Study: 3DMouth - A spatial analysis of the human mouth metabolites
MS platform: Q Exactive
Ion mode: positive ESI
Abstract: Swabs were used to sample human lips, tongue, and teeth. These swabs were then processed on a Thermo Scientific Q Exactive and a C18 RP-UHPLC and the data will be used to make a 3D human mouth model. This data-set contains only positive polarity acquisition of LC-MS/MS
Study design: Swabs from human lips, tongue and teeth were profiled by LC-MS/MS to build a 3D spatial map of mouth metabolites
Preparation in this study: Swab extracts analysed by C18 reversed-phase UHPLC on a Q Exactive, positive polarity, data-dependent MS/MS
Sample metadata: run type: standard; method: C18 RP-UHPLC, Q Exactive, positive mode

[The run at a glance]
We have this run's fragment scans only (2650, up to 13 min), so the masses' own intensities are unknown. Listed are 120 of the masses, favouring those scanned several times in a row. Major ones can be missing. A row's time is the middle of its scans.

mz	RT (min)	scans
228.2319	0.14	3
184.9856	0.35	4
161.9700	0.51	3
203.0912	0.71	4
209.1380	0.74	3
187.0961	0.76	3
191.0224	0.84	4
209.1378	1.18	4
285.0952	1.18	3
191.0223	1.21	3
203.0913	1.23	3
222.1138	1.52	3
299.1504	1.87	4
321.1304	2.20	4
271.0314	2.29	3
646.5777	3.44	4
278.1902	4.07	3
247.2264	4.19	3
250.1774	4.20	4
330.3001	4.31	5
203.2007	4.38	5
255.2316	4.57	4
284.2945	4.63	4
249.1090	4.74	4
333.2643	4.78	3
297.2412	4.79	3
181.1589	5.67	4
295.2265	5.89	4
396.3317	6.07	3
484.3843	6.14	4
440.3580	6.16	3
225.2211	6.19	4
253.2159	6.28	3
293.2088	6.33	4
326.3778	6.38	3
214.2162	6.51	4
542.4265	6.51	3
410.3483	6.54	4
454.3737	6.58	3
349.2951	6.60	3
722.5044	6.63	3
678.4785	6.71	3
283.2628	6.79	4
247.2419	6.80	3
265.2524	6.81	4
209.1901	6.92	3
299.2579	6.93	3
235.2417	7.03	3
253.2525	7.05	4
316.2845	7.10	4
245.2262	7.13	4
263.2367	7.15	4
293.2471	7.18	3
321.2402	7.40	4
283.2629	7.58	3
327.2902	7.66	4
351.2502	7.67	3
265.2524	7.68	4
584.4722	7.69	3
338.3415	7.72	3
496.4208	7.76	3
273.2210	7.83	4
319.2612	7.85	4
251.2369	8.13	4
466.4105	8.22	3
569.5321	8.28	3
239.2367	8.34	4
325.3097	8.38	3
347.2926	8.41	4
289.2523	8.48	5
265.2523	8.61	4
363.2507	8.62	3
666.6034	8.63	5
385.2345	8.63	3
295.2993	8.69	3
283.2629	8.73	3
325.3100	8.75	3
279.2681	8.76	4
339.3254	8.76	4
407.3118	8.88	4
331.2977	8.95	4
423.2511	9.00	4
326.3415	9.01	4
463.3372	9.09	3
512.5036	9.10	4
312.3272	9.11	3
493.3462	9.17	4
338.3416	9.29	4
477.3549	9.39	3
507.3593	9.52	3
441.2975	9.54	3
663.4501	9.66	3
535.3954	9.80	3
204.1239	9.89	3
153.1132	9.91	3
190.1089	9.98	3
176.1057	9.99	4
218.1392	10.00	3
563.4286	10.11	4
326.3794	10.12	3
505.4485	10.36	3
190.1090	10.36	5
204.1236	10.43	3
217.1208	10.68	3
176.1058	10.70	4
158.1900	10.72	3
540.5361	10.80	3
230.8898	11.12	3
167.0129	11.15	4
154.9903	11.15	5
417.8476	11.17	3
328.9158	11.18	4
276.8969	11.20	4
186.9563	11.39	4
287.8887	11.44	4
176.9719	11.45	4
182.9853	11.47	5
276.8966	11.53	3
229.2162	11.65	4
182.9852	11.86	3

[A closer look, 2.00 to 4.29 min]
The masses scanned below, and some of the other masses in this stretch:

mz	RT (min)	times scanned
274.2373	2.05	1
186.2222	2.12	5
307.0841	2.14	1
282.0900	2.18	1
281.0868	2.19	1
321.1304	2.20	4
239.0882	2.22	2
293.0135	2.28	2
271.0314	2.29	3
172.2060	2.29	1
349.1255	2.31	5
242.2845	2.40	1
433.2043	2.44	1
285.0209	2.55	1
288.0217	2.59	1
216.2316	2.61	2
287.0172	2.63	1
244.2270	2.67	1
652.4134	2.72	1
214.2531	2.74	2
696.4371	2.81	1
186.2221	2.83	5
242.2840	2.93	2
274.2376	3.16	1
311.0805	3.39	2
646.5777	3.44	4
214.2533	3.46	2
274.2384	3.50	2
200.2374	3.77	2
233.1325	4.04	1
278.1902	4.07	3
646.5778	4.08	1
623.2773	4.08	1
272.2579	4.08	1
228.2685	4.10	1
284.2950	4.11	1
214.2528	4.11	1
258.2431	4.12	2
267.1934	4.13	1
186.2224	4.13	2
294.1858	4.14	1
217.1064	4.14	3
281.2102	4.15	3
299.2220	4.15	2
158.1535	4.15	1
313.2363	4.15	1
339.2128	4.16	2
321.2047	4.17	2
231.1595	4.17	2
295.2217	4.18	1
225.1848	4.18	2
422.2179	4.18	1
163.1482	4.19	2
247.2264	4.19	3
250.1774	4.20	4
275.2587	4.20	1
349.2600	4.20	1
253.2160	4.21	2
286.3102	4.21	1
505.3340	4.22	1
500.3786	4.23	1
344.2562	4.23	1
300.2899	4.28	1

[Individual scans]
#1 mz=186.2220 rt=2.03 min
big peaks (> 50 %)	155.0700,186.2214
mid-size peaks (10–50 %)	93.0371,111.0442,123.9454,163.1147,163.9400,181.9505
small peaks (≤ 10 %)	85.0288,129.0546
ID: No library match. No formula scored well.

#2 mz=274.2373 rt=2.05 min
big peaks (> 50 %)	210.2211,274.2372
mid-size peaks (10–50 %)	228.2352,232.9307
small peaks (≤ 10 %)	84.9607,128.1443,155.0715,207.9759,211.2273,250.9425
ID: Tentative composition C15H32NO3+. Estimated probability 0.68. Likely class: Carboxylic acids and derivatives.
Fragment ions: m/z 128.1443 C8H18N+; m/z 210.2211 C14H28N+ loss of CH2O2 + H2O; m/z 274.2372 precursor

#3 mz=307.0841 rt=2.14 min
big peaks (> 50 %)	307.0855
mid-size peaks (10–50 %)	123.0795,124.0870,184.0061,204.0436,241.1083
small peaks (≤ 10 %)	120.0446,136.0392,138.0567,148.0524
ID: [M+H]+ of C13H14N4O3S, probably Cc1cc(C)nc(NS(=O)(=O)c2ccc(NC=O)cc2)n1. Estimated probability 0.73. Likely class: Benzene and substituted derivatives.
Fragment ions: m/z 120.0446 C7H6NO+; m/z 123.0795 C6H9N3+•; m/z 124.0870 C6H10N3+; m/z 136.0392 C7H6NO2+; m/z 148.0524 C9H8O2+•; m/z 184.0061 C7H6NO3S+; m/z 204.0436 C6H10N3O3S+; m/z 241.1083 C13H13N4O+ loss of H2O2S; m/z 307.0855 precursor
Chance of each structure for C13H14N4O3S [M+H]+: Cc1cc(C)nc(NS(=O)(=O)c2ccc(NC=O)cc2)n1 73%; not listed 27%

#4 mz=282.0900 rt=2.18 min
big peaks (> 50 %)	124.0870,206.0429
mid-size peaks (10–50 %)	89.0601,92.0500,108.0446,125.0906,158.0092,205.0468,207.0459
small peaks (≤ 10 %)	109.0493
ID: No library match. No formula scored well. Small ions: 124.0870 C6H10N3+, 108.0446 C6H6NO+, 92.0500 C6H6N+, 89.0601 C4H9O2+.

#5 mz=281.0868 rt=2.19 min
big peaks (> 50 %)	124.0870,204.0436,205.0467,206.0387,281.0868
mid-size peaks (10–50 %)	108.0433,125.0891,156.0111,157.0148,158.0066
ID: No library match. No formula scored well. Small ions: 124.0870 C6H10N3+.

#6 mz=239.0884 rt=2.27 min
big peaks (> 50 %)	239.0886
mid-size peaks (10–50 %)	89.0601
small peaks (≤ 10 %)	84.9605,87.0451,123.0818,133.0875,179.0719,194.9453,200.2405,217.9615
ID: Ion formula C10H16NaO5+; adduct and structure open. Another ion of the same compound would help confirm this.

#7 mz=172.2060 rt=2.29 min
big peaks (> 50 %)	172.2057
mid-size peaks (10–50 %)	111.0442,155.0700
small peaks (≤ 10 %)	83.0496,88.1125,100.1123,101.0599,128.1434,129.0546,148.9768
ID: Tentative composition C11H26N+. This scan alone may not settle the call.

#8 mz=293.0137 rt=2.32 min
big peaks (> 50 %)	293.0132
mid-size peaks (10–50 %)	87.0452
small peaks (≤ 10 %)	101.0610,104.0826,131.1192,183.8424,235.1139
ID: Ion formula C9H10N4NaO2S2+; adduct and structure open. Another ion of the same compound would help confirm this.

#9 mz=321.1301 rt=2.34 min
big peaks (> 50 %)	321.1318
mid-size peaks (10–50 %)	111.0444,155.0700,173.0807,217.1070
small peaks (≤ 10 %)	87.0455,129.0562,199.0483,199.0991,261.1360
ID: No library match. No formula scored well. Small ions: 111.0444 C6H7O2+.

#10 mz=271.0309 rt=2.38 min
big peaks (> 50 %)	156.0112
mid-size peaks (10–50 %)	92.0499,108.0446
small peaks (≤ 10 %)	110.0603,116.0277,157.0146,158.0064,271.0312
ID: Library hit: sulfamethizole; C9H10N4O2S2; [M+H]+; Cc1nnc(NS(=O)(=O)c2ccc(N)cc2)s1. Class: Benzenoids / Benzene and substituted derivatives.
Fragment ions: m/z 92.0499 C6H6N+; m/z 108.0446 C6H6NO+; m/z 116.0277 C3H6N3S+; m/z 156.0112 C6H6NO2S+; m/z 271.0312 precursor

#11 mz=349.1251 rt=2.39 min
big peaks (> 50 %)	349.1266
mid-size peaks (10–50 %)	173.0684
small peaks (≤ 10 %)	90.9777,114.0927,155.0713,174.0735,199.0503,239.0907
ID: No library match. No formula scored well.

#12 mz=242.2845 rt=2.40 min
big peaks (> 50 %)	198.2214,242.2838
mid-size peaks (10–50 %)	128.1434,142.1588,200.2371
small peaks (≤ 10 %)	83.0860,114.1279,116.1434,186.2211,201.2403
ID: Ion formula C16H36N+; adduct and structure open. Estimated probability 0.90. Likely class: Organonitrogen compounds.
Fragment ions: m/z 83.0860 C6H11+; m/z 114.1279 C7H16N+; m/z 128.1434 C8H18N+; m/z 142.1588 C9H20N+; m/z 186.2211 C12H28N+ loss of C4H8; m/z 198.2214 C13H28N+ loss of C3H8; m/z 200.2371 C13H30N+ loss of C3H6; m/z 242.2838 precursor

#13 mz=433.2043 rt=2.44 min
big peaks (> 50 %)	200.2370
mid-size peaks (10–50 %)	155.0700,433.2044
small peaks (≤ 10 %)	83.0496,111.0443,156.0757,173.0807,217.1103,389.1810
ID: Tentative composition C20H33O10+. Much of the strong signal is not assigned to this ion.

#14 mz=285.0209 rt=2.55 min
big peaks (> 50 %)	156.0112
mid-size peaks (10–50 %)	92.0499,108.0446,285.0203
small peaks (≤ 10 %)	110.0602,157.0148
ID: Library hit: Sulfachloropyridazine; C10H9ClN4O2S; [M+H]+; Nc1ccc(S(=O)(=O)Nc2ccc(Cl)nn2)cc1. Could also be Sulfaclozine (Nc1ccc(S(=O)(=O)Nc2cncc(Cl)n2)cc1). (Benzene and substituted derivatives).
Fragment ions: m/z 92.0499 C6H6N+; m/z 108.0446 C6H6NO+; m/z 110.0602 C6H8NO+; m/z 156.0112 C6H6NO2S+; m/z 285.0203 precursor

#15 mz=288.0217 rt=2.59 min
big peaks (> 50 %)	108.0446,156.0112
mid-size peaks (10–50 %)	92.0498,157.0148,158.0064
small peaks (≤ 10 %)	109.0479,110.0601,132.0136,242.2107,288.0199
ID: Tentatively Cc1onc(NS(=O)(=O)c2ccc(N)cc2)c1Cl (C10H10ClN3O3S, [M+H]+). Estimated probability 0.67.
Fragment ions: m/z 92.0498 C6H6N+; m/z 108.0446 C6H6NO+; m/z 110.0601 C6H8NO+; m/z 156.0112 C6H6NO2S+; m/z 288.0199 precursor
Chance of each structure for C10H10ClN3O3S [M+H]+: Cc1onc(NS(=O)(=O)c2ccc(N)cc2)c1Cl 67%; not listed 33%

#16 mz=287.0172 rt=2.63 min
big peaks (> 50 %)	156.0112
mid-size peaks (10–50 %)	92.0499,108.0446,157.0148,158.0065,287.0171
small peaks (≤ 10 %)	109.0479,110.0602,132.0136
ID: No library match. No formula scored well. Small ions: 110.0602 C6H8NO+, 108.0446 C6H6NO+.

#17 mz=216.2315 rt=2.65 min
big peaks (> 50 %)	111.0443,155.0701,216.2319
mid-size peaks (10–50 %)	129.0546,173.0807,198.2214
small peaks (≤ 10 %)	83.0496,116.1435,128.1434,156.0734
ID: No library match. No formula scored well. Losses from the precursor: H2O to 198.2214. Small ions: 128.1434 C8H18N+, 116.1435 C7H18N+.

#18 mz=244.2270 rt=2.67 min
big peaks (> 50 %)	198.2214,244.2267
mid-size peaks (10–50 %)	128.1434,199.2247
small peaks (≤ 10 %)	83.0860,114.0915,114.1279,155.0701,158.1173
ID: C14H30NO2+; most likely C14H29NO2 as [M+H]+. No structure assigned. Estimated probability 0.98. Likely class: Carboxylic acids and derivatives.
Fragment ions: m/z 83.0860 C6H11+; m/z 114.0915 C6H12NO+; m/z 114.1279 C7H16N+; m/z 128.1434 C8H18N+; m/z 198.2214 C13H28N+ loss of CH2O2; m/z 244.2267 precursor

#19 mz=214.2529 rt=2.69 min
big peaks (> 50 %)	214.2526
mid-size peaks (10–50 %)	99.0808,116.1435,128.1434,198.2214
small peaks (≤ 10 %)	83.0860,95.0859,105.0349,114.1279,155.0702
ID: Tentative composition C14H32N+. Estimated probability 0.84.
Fragment ions: m/z 83.0860 C6H11+; m/z 114.1279 C7H16N+; m/z 116.1435 C7H18N+ loss of C7H14; m/z 128.1434 C8H18N+ loss of C6H14; m/z 198.2214 C13H28N+ loss of CH4; m/z 214.2526 precursor

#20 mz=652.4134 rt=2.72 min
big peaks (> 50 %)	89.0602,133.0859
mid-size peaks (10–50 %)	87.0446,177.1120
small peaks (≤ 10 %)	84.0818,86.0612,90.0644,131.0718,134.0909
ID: Level 3: C28H58O15 | [M+NH4]+ | HO-PEG14-OH or isomer | OCCOCCOCCOCCOCCOCCOCCOCCOCCOCCOCCOCCOCCOCCO.
Fragment ions: m/z 87.0446 C4H7O2+; m/z 89.0602 C4H9O2+; m/z 133.0859 C6H13O3+; m/z 177.1120 C8H17O4+

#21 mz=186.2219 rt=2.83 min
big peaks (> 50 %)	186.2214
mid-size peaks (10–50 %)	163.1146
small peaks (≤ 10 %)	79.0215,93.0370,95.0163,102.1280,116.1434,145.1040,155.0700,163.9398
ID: Tentative composition C12H28N+. Possibly formed in the source.

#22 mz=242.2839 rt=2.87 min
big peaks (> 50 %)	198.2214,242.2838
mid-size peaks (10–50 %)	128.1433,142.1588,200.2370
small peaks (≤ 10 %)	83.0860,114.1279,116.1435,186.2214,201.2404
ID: Ion formula C16H36N+; adduct and structure open. Estimated probability 0.90. Likely class: Organonitrogen compounds.
Fragment ions: m/z 83.0860 C6H11+; m/z 114.1279 C7H16N+; m/z 128.1433 C8H18N+; m/z 142.1588 C9H20N+; m/z 186.2214 C12H28N+ loss of C4H8; m/z 198.2214 C13H28N+ loss of C3H8; m/z 200.2370 C13H30N+ loss of C3H6; m/z 242.2838 precursor

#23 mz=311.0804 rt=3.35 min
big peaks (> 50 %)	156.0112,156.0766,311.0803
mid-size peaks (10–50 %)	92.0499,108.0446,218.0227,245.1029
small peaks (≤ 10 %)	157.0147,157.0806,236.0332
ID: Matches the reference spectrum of Sulfadimethoxine. Formula C12H14N4O4S, ion [M+H]+, structure COc1cc(NS(=O)(=O)c2ccc(N)cc2)nc(OC)n1. Alternative with the same formula: Sulfadoxine (COc1ncnc(NS(=O)(=O)c2ccc(N)cc2)c1OC). Compound class: Benzenoids > Benzene and substituted derivatives.
Fragment ions: m/z 92.0499 C6H6N+; m/z 108.0446 C6H6NO+; m/z 156.0112 C6H6NO2S+; m/z 156.0766 C6H10N3O2+; m/z 218.0227 C6H8N3O4S+ loss of C6H7N; m/z 245.1029 C12H13N4O2+ loss of H2O2S; m/z 311.0803 precursor

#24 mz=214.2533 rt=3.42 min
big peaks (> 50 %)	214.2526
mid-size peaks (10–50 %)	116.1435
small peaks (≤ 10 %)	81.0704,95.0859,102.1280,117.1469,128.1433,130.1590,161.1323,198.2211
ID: Tentative composition C14H32N+. Estimated probability 0.84. Likely class: Organonitrogen compounds.
Fragment ions: m/z 116.1435 C7H18N+ loss of C7H14; m/z 130.1590 C8H20N+ loss of C6H12; m/z 214.2526 precursor

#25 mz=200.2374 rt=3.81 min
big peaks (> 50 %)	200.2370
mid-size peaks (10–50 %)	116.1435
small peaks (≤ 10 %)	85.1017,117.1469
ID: Ion formula C13H30N+; adduct and structure open. Estimated probability 1.00. Likely class: Organonitrogen compounds. Possibly formed in the source.
Fragment ions: m/z 85.1017 C6H13+; m/z 116.1435 C7H18N+ loss of C6H12; m/z 200.2370 precursor

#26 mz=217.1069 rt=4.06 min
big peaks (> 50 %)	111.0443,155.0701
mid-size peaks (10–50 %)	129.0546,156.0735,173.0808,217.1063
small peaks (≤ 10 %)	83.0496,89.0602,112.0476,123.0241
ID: Ion formula C10H17O5+; adduct and structure open. Estimated probability 0.99.
Fragment ions: m/z 83.0496 C5H7O+; m/z 89.0602 C4H9O2+; m/z 111.0443 C6H7O2+; m/z 129.0546 C6H9O3+ loss of C4H8O2; m/z 155.0701 C8H11O3+ loss of C2H6O2; m/z 173.0808 C8H13O4+ loss of C2H4O; m/z 217.1063 precursor

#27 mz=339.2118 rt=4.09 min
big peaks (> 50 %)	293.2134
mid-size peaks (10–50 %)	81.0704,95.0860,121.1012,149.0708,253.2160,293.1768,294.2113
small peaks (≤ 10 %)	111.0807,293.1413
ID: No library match. No formula scored well. Small ions: 121.1012 C9H13+, 111.0807 C7H11O+, 95.0860 C7H11+, 81.0704 C6H9+.

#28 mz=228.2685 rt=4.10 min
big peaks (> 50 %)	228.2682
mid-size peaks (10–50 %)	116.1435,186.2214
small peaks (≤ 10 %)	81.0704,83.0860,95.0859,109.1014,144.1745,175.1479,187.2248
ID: Ion formula C15H34N+; adduct and structure open. Estimated probability 0.92. Likely class: Organonitrogen compounds. This scan alone may not settle the call.
Fragment ions: m/z 83.0860 C6H11+; m/z 116.1435 C7H18N+; m/z 144.1745 C9H22N+ loss of C6H12; m/z 186.2214 C12H28N+ loss of C3H6; m/z 228.2682 precursor

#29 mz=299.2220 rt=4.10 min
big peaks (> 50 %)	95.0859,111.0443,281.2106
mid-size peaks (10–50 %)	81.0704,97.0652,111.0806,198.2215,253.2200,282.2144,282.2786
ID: C17H31O4+; most likely C17H30O4 as [M+H]+. No structure assigned. Estimated probability 0.84.
Fragment ions: m/z 81.0704 C6H9+; m/z 95.0859 C7H11+; m/z 97.0652 C6H9O+; m/z 111.0443 C6H7O2+; m/z 111.0806 C7H11O+; m/z 281.2106 C17H29O3+ loss of H2O

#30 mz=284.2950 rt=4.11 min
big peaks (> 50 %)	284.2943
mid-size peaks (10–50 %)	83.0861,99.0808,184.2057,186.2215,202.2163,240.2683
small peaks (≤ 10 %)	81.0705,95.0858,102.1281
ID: C18H38NO+; most likely C18H37NO as [M+H]+. No structure assigned. Estimated probability 0.84.
Fragment ions: m/z 81.0705 C6H9+; m/z 83.0861 C6H11+; m/z 95.0858 C7H11+; m/z 99.0808 C6H11O+; m/z 102.1281 C6H16N+; m/z 184.2057 C12H26N+; m/z 186.2215 C12H28N+ loss of C6H10O; m/z 202.2163 C12H28NO+ loss of C6H10; m/z 240.2683 C16H34N+ loss of C2H4O; m/z 284.2943 precursor

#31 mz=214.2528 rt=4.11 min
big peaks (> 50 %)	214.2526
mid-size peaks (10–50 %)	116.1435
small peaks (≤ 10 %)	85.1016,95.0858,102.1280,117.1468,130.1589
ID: Tentative composition C14H32N+. Estimated probability 0.84. Likely class: Organonitrogen compounds.
Fragment ions: m/z 102.1280 C6H16N+; m/z 116.1435 C7H18N+ loss of C7H14; m/z 130.1589 C8H20N+ loss of C6H12; m/z 214.2526 precursor

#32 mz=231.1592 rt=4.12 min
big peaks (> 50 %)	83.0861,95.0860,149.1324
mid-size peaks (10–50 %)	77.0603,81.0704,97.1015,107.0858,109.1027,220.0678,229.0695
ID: [M+H]+ of C12H22O4; probably Dodecanedioic acid, O=C(O)CCCCCCCCCCC(=O)O or a near isomer. Estimated probability 0.71. Likely class: Fatty Acyls.
Fragment ions: m/z 77.0603 C3H9O2+; m/z 81.0704 C6H9+; m/z 83.0861 C6H11+; m/z 95.0860 C7H11+; m/z 97.1015 C7H13+; m/z 107.0858 C8H11+; m/z 149.1324 C11H17+

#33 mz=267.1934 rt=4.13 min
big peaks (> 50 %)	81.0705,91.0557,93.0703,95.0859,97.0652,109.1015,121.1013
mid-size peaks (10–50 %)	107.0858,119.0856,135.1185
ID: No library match. No formula scored well.

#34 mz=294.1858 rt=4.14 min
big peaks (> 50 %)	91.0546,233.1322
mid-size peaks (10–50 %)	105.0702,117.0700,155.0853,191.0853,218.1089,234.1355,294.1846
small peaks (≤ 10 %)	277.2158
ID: Ion formula C20H24NO+; adduct and structure open. Estimated probability 1.00. Likely class: Dibenzocycloheptenes.
Fragment ions: m/z 91.0546 C7H7+; m/z 105.0702 C8H9+; m/z 117.0700 C9H9+; m/z 155.0853 C12H11+; m/z 191.0853 C15H11+; m/z 218.1089 C17H14+•; m/z 233.1322 C18H17+ loss of C2H7NO; m/z 294.1846 precursor

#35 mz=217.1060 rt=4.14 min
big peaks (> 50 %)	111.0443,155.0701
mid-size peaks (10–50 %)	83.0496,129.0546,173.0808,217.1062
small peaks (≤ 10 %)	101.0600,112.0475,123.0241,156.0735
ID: Tentatively Lactone G (AA-DEG), O=C1CCCCC(=O)OCCOCCO1 (C10H16O5, [M+H]+). Estimated probability 0.61.
Fragment ions: m/z 83.0496 C5H7O+; m/z 101.0600 C5H9O2+; m/z 111.0443 C6H7O2+; m/z 129.0546 C6H9O3+ loss of C4H8O2; m/z 155.0701 C8H11O3+ loss of C2H6O2; m/z 173.0808 C8H13O4+ loss of C2H4O; m/z 217.1062 precursor
Chance of each structure for C10H16O5 [M+H]+: Lactone G (AA-DEG), O=C1CCCCC(=O)OCCOCCO1 61%; not listed 39%

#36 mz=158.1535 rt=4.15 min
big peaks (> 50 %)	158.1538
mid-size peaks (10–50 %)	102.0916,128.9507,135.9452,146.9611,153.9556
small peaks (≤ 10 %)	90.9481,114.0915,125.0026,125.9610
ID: Tentative composition C9H20NO+.

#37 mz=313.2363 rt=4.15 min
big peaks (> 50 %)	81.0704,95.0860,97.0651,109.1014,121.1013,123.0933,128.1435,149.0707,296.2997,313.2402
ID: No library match. No formula scored well. Small ions: 128.1435 C8H18N+, 121.1013 C9H13+, 109.1014 C8H13+, 97.0651 C6H9O+, 95.0860 C7H11+, 81.0704 C6H9+.

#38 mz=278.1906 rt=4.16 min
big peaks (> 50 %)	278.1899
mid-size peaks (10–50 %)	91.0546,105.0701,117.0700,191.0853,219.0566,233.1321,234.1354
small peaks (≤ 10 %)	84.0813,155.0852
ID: Ion formula C20H24N+; adduct and structure open. Estimated probability 1.00. Likely class: Dibenzocycloheptenes.
Fragment ions: m/z 84.0813 C5H10N+; m/z 91.0546 C7H7+; m/z 105.0701 C8H9+; m/z 117.0700 C9H9+; m/z 155.0852 C12H11+; m/z 191.0853 C15H11+ loss of C5H13N; m/z 233.1321 C18H17+ loss of C2H7N; m/z 278.1899 precursor

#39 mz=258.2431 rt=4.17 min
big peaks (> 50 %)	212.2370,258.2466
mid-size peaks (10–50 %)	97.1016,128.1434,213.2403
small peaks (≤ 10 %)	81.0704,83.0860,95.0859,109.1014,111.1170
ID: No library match. Tentative formulas, best first: C15H32NO2+, score 0.82. If right, neutral C15H31NO2, [M+H]+. Under C15H32NO2+: fragments: 212.2370 C14H30N+, 128.1434 C8H18N+, 111.1170 C8H15+, 109.1014 C8H13+, 97.1016 C7H13+, 95.0859 C7H11+, 83.0860 C6H11+, 81.0704 C6H9+. Losses from the precursor: CH2O2 to 212.2370.

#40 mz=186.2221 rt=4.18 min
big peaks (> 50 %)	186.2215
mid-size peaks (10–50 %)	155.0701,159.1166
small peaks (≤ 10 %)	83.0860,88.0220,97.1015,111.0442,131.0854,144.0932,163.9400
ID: Tentative composition C12H28N+. Possibly formed in the source.

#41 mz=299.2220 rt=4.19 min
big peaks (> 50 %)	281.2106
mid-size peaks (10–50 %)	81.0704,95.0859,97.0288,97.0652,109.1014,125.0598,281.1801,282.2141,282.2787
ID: Ion formula C17H31O4+; adduct and structure open. Estimated probability 1.00.
Fragment ions: m/z 81.0704 C6H9+; m/z 95.0859 C7H11+; m/z 97.0288 C5H5O2+; m/z 97.0652 C6H9O+; m/z 109.1014 C8H13+; m/z 125.0598 C7H9O2+; m/z 281.2106 C17H29O3+ loss of H2O

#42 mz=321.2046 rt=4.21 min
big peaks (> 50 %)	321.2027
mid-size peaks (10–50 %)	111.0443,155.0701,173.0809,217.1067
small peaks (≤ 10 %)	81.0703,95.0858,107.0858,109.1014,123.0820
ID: Appears at about the same time as scan 29, and together they fit one molecule, C17H30O4, as [M+H]+ there and [M+Na]+ here. So this ion is probably C17H30NaO4+.

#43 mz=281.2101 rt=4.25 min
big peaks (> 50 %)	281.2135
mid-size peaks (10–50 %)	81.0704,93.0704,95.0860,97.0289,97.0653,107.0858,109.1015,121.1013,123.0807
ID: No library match. No formula scored well. Small ions: 123.0807 C8H11O+, 121.1013 C9H13+, 109.1015 C8H13+, 107.0858 C8H11+, 97.0653 C6H9O+, 97.0289 C5H5O2+, 95.0860 C7H11+, 93.0704 C7H9+, 81.0704 C6H9+.

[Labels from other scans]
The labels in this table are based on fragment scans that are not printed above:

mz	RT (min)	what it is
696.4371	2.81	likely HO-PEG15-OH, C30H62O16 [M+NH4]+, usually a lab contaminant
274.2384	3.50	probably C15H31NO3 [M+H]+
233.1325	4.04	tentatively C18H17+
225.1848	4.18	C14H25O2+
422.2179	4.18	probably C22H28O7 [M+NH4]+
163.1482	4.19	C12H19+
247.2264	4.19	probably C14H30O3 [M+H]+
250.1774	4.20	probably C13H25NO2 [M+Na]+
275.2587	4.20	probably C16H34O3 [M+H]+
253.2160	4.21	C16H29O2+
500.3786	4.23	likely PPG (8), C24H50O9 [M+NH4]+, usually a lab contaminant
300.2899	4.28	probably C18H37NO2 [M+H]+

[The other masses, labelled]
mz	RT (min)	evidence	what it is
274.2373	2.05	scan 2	tentatively C15H32NO3+
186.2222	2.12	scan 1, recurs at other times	unknown (perhaps background, or a peak's tail)
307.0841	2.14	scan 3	likely Cc1cc(C)nc(NS(=O)(=O)c2ccc(NC=O)cc2)n1, C13H14N4O3S [M+H]+
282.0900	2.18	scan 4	unknown
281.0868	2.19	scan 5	unknown
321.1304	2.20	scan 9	unknown
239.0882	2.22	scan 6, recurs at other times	probably C10H16NaO5+ (perhaps background, or a peak's tail)
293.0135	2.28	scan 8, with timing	probably [M+Na]+ of the molecule that gives 271.0314 (putatively sulfamethizole), often an added standard
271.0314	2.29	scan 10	putatively sulfamethizole, C9H10N4O2S2 [M+H]+, often an added standard
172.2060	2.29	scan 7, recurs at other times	tentatively C11H26N+ (perhaps background, or a peak's tail)
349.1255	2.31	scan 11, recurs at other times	unknown (perhaps background, or a peak's tail)
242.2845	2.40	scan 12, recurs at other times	C16H36N+ (perhaps background, or a peak's tail)
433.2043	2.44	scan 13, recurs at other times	tentatively C20H33O10+ (the spectrum may be mixed) (perhaps background, or a peak's tail)
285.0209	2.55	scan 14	putatively Sulfachloropyridazine or an isomer, C10H9ClN4O2S [M+H]+, often an added standard
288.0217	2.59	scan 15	tentatively Cc1onc(NS(=O)(=O)c2ccc(N)cc2)c1Cl, C10H10ClN3O3S [M+H]+, often an added standard
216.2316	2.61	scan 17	unknown
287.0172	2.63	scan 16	unknown
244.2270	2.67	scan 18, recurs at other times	probably C14H29NO2 [M+H]+ (perhaps background, or a peak's tail)
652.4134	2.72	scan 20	tentatively HO-PEG14-OH or an isomer, C28H58O15 [M+NH4]+, usually a lab contaminant
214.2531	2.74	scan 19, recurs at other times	tentatively C14H32N+ (perhaps background, or a peak's tail)
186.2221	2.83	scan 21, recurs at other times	tentatively C12H28N+ (perhaps background, or a peak's tail)
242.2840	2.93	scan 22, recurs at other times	C16H36N+ (perhaps background, or a peak's tail)
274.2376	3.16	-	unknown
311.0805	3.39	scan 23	putatively Sulfadimethoxine or an isomer, C12H14N4O4S [M+H]+, often an added standard
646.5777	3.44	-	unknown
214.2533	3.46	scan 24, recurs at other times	tentatively C14H32N+ (perhaps background, or a peak's tail)
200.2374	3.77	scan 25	C13H30N+
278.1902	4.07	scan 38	C20H24N+
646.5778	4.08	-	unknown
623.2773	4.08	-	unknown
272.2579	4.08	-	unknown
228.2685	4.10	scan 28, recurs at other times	probably C15H34N+ (perhaps background, or a peak's tail)
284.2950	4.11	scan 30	probably C18H37NO [M+H]+
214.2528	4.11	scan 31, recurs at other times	tentatively C14H32N+ (perhaps background, or a peak's tail)
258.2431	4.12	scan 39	unknown
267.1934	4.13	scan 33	unknown
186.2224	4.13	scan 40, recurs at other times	tentatively C12H28N+ (perhaps background, or a peak's tail)
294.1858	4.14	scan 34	C20H24NO+
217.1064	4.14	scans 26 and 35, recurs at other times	tentatively Lactone G (AA-DEG), C10H16O5 [M+H]+, usually a lab contaminant (perhaps background, or a peak's tail)
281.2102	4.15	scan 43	unknown
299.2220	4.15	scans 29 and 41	probably C17H30O4 [M+H]+
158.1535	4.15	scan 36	tentatively C9H20NO+
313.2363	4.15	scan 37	unknown
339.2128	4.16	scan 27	unknown
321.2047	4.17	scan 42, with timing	probably [M+Na]+ of the molecule that gives 299.2220 (C17H30O4)
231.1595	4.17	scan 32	likely Dodecanedioic acid or an isomer, C12H22O4 [M+H]+
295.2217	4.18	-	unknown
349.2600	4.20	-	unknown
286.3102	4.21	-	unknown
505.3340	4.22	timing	probably [M+Na]+ of the molecule that gives 500.3786 (likely PPG (8)), usually a lab contaminant
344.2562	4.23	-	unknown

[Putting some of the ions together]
- At 2.29 min, 2 masses probably come from one molecule, putatively sulfamethizole (C9H10N4O2S2), often an added standard: 271.0314 [M+H]+ and 293.0135 [M+Na]+.
- At 4.15 min, 2 masses probably come from one molecule, C17H30O4: 299.2220 [M+H]+ and 321.2047 [M+Na]+.
- At 4.23 min, 2 masses probably come from one molecule, likely PPG (8) (C24H50O9), usually a lab contaminant: 500.3786 [M+NH4]+ and 505.3340 [M+Na]+.